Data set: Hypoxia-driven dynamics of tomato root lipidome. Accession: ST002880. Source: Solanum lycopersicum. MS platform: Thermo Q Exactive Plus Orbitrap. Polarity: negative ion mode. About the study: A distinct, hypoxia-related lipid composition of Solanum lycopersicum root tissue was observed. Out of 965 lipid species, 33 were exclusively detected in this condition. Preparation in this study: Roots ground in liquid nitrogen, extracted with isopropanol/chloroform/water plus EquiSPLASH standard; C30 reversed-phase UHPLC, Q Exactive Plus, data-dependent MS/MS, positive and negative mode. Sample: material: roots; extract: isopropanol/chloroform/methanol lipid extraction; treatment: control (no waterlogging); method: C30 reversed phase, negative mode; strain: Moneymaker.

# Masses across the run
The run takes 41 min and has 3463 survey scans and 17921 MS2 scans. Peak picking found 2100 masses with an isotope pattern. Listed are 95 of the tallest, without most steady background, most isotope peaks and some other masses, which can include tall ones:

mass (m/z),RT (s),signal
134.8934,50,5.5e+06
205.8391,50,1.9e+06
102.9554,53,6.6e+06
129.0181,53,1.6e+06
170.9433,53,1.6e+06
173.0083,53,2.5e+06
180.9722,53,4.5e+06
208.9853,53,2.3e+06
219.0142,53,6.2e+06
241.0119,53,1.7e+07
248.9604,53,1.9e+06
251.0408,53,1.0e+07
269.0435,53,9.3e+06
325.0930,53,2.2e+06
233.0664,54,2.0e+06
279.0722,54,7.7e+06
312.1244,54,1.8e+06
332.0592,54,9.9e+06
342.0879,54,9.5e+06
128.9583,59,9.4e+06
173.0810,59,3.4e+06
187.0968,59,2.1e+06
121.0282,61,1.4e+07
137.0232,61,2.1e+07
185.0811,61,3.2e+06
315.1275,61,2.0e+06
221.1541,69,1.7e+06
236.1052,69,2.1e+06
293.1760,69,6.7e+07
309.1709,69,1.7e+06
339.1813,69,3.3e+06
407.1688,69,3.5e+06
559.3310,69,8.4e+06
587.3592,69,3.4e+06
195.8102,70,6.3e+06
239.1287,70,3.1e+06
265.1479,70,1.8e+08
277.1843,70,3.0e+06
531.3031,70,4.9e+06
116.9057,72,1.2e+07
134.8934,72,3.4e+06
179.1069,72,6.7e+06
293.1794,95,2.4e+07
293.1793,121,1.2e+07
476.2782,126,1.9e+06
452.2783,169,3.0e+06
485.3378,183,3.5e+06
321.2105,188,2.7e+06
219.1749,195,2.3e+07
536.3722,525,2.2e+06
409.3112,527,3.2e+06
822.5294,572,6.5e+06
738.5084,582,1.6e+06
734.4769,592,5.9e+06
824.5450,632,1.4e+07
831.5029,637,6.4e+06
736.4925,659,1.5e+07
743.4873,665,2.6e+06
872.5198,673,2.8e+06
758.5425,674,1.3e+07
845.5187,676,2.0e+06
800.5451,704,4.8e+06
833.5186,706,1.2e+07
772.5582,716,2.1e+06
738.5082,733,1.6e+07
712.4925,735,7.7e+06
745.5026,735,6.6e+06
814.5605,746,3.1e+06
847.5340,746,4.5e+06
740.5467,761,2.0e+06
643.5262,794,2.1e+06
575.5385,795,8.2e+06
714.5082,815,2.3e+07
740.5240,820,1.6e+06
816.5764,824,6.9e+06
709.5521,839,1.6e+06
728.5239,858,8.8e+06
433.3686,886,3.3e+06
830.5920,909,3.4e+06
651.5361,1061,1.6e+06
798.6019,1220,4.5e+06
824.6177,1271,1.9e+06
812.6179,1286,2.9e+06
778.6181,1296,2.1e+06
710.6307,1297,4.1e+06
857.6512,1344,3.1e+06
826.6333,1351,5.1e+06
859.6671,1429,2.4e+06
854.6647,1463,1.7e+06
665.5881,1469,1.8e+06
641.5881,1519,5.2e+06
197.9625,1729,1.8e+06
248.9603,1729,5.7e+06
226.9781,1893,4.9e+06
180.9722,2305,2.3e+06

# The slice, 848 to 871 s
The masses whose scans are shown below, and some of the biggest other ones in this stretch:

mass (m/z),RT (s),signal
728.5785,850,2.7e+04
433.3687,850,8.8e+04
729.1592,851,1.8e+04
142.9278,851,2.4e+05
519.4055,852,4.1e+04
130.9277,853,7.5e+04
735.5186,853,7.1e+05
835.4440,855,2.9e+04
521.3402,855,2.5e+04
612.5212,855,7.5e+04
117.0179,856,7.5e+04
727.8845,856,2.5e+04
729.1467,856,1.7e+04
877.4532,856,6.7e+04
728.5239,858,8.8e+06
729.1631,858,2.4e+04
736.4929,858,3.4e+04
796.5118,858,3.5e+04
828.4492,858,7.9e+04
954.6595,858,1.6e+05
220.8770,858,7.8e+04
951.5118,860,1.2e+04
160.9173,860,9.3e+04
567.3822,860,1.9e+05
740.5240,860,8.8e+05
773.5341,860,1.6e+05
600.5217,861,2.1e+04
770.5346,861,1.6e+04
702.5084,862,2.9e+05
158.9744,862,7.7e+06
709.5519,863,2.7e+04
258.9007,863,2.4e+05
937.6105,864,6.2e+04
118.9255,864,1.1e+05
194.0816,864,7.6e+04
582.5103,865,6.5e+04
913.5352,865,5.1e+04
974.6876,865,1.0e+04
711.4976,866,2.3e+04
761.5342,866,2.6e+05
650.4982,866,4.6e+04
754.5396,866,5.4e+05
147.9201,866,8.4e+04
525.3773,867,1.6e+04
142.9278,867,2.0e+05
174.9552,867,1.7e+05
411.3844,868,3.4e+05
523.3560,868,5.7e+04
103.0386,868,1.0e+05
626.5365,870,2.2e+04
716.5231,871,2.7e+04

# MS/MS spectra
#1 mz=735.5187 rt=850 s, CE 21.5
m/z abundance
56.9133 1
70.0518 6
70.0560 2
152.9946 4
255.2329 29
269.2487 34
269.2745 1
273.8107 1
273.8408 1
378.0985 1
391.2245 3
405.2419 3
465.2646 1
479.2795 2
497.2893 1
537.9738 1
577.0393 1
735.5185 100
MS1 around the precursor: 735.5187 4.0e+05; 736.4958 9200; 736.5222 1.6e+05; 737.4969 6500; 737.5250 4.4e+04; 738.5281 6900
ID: PG 16:0_17:0, C39H77O10P, [M-H]-; phosphatidylglycerol (or its isomer BMP) by its class-specific fragments.
Peak assignments: 735.5185 precursor; 497.2893 C23H46O9P-; 405.2419 C20H38O6P-; 391.2245 C19H36O6P-; 269.2487 C17H33O2-; 255.2329 C16H31O2-

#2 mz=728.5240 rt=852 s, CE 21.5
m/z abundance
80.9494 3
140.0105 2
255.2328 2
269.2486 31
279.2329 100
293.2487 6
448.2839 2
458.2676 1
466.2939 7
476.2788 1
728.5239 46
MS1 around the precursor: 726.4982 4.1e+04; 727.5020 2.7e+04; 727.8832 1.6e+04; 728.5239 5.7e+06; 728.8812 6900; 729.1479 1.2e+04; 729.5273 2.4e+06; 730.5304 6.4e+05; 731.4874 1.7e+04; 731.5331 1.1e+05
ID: PE 17:0_18:2, C40H76NO8P, [M-H]-; phosphatidylethanolamine by its class-specific fragments.
Peak assignments: 728.5239 precursor; 466.2939 C22H45NO7P-; 293.2487 C19H33O2-; 279.2329 C18H31O2-; 269.2486 C17H33O2-

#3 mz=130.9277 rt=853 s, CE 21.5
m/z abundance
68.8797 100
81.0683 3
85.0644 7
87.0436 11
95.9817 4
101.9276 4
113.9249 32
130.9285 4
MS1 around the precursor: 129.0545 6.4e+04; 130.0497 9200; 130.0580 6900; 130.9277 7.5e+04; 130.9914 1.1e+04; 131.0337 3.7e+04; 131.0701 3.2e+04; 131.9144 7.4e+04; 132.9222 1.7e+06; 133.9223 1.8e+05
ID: Likely inorganic or metal-containing ion. The spectrum may be mixed.

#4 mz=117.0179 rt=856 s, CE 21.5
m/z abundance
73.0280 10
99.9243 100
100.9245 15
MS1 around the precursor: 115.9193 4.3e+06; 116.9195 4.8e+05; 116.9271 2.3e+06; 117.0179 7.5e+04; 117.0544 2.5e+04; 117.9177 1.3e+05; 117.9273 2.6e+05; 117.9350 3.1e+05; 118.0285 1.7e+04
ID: Likely inorganic or metal-containing ion. The spectrum may be mixed.

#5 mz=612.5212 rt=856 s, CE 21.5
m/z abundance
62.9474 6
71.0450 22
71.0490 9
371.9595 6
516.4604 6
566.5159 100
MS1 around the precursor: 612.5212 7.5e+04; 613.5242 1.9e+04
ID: Tentative composition C36H70NO6-.
Peak assignments: 566.5159 C35H68NO4- loss of CH2O2

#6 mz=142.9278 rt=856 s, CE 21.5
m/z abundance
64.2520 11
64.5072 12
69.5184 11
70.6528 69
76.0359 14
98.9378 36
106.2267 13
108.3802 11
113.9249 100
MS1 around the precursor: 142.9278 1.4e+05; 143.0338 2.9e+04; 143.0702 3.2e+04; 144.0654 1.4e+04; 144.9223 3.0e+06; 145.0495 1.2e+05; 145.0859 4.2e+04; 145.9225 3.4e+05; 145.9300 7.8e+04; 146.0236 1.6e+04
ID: Likely inorganic or metal-containing ion. A better scan would help confirm this.

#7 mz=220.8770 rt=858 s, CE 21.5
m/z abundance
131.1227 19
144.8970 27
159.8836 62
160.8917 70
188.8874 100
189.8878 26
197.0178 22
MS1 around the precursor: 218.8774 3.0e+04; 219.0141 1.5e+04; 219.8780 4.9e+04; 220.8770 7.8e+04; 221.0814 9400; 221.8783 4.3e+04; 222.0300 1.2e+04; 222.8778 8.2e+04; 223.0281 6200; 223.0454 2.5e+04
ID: Likely inorganic or metal-containing ion.

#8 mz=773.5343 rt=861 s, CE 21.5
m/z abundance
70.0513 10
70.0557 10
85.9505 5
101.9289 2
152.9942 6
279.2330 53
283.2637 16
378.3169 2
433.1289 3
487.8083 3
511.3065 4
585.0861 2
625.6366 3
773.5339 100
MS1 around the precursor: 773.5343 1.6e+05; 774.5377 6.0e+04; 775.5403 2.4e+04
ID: Likely formula C42H79O10P ([M-H]-, ion C42H78O10P-). A better scan would help confirm this.
Peak assignments: 773.5339 precursor; 283.2637 C18H35O2-; 279.2330 C18H31O2-

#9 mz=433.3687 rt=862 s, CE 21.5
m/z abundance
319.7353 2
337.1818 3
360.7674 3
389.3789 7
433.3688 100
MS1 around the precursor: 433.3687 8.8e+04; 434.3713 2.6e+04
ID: The ion is C28H49O3-.

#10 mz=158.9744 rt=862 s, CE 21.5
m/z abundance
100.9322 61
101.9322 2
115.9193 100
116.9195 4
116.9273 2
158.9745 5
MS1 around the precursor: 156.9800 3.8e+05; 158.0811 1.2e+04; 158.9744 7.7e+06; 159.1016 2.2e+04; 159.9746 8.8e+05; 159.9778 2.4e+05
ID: Likely inorganic or metal-containing ion.

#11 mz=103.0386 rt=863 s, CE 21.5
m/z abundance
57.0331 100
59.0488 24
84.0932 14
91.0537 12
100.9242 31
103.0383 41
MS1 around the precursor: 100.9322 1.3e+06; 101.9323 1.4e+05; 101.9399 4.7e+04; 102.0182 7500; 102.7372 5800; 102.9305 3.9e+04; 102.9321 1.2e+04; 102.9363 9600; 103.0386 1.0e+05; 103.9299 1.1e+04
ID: Precursor loses CO2 to 59.0488, CH2O2 to 57.0331. No confident formula. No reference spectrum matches.

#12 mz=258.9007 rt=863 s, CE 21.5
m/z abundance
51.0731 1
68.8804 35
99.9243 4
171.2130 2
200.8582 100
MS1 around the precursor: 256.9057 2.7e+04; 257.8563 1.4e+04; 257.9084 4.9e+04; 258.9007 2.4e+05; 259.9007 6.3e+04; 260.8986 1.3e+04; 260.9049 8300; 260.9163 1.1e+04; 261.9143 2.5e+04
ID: Likely inorganic or metal-containing ion.

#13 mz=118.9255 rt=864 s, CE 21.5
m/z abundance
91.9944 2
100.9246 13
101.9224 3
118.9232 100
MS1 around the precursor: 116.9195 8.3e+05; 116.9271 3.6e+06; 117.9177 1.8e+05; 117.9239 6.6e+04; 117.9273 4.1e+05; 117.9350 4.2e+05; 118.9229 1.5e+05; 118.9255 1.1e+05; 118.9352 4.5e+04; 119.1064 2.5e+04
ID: Likely inorganic or metal-containing ion. A better scan would help confirm this. The spectrum may be mixed.

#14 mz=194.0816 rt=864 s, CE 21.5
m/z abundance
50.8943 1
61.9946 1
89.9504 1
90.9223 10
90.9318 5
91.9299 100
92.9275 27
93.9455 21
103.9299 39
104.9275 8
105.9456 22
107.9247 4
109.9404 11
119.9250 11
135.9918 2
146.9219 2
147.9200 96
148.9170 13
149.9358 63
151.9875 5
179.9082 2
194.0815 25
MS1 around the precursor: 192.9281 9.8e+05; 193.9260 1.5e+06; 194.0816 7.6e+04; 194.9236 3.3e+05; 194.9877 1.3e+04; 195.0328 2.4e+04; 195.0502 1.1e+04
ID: Likely inorganic or metal-containing ion. The spectrum may be mixed.

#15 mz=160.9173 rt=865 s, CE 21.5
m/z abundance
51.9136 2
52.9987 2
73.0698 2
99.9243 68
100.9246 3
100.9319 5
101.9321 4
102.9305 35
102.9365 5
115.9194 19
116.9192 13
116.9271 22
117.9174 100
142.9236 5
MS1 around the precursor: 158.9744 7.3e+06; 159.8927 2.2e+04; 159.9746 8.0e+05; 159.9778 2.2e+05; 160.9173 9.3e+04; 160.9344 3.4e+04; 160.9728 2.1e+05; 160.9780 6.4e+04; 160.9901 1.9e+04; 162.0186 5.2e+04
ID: Likely inorganic or metal-containing ion. The spectrum may be mixed.

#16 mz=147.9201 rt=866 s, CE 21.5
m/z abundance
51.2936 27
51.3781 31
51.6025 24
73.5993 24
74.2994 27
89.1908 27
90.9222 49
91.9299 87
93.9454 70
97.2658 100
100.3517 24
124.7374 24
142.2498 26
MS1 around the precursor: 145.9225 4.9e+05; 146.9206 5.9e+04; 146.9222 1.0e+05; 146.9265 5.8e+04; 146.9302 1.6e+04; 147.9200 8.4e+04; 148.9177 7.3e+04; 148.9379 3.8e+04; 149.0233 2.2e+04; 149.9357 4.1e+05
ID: Likely inorganic or metal-containing ion. A better scan would help confirm this.

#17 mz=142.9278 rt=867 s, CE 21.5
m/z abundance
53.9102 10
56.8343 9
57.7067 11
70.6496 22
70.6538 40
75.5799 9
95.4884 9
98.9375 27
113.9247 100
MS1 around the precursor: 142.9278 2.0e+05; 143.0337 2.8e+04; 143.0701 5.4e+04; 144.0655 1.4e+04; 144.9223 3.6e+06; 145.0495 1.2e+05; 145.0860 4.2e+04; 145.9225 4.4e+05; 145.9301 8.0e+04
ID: Likely inorganic or metal-containing ion. A better scan would help confirm this.

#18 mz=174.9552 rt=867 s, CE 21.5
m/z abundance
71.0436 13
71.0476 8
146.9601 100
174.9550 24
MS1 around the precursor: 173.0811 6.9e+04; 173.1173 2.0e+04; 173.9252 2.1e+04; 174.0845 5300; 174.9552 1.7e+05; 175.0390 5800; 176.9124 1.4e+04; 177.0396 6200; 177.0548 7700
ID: Likely inorganic or metal-containing ion. A better scan would help confirm this.

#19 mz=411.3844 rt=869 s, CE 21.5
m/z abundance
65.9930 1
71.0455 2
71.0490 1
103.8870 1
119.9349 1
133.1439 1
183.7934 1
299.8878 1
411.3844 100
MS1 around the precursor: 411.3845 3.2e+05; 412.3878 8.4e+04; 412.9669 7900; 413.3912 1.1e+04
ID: The ion is C26H51O3-. A better scan would help confirm this.

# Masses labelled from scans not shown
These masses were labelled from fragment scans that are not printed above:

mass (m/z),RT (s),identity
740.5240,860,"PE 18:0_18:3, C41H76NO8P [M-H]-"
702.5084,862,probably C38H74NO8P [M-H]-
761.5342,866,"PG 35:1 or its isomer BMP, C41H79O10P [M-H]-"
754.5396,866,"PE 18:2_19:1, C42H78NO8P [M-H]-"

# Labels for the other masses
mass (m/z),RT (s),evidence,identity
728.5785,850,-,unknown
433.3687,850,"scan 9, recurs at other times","probably C28H49O3- (perhaps background, or a peak's tail)"
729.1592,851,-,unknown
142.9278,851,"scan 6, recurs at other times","probably an inorganic or metal-containing ion (perhaps background, or a peak's tail)"
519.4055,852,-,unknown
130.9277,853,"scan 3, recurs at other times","probably an inorganic or metal-containing ion (perhaps background, or a peak's tail)"
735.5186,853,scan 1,"PG 16:0_17:0 or its isomer BMP, C39H77O10P [M-H]-"
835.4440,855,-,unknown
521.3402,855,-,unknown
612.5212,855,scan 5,tentatively C36H70NO6-
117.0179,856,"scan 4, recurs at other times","probably an inorganic or metal-containing ion (perhaps background, or a peak's tail)"
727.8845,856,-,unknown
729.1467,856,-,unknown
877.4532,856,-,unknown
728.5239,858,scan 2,"PE 17:0_18:2, C40H76NO8P [M-H]-"
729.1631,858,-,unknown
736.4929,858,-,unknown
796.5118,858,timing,probably [M-H+HCOONa]- of the molecule that gives 728.5239 (PE 17:0_18:2)
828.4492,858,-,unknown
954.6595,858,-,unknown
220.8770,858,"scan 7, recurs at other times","probably an inorganic or metal-containing ion (perhaps background, or a peak's tail)"
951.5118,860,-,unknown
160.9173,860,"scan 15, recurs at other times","probably an inorganic or metal-containing ion (perhaps background, or a peak's tail)"
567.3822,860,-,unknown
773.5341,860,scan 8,probably C42H79O10P [M-H]-
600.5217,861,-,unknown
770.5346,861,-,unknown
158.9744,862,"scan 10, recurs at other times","probably an inorganic or metal-containing ion (perhaps background, or a peak's tail)"
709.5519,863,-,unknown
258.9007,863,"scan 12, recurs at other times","probably an inorganic or metal-containing ion (perhaps background, or a peak's tail)"
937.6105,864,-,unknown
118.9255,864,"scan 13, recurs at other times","probably an inorganic or metal-containing ion (perhaps background, or a peak's tail)"
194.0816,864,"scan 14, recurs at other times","probably an inorganic or metal-containing ion (perhaps background, or a peak's tail)"
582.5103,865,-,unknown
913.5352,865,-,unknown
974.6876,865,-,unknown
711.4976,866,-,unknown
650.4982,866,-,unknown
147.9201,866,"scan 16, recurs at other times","probably an inorganic or metal-containing ion (perhaps background, or a peak's tail)"
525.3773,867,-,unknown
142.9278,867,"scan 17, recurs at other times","probably an inorganic or metal-containing ion (perhaps background, or a peak's tail)"
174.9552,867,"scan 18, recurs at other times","probably an inorganic or metal-containing ion (perhaps background, or a peak's tail)"
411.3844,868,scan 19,probably C26H51O3-
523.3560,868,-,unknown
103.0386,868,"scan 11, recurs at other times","unknown (perhaps background, or a peak's tail)"
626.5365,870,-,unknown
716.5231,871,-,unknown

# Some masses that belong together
- At 858 s, 2 masses probably come from one molecule, PE 17:0_18:2 (C40H76NO8P): 728.5239 [M-H]- and 796.5118 [M-H+HCOONa]-.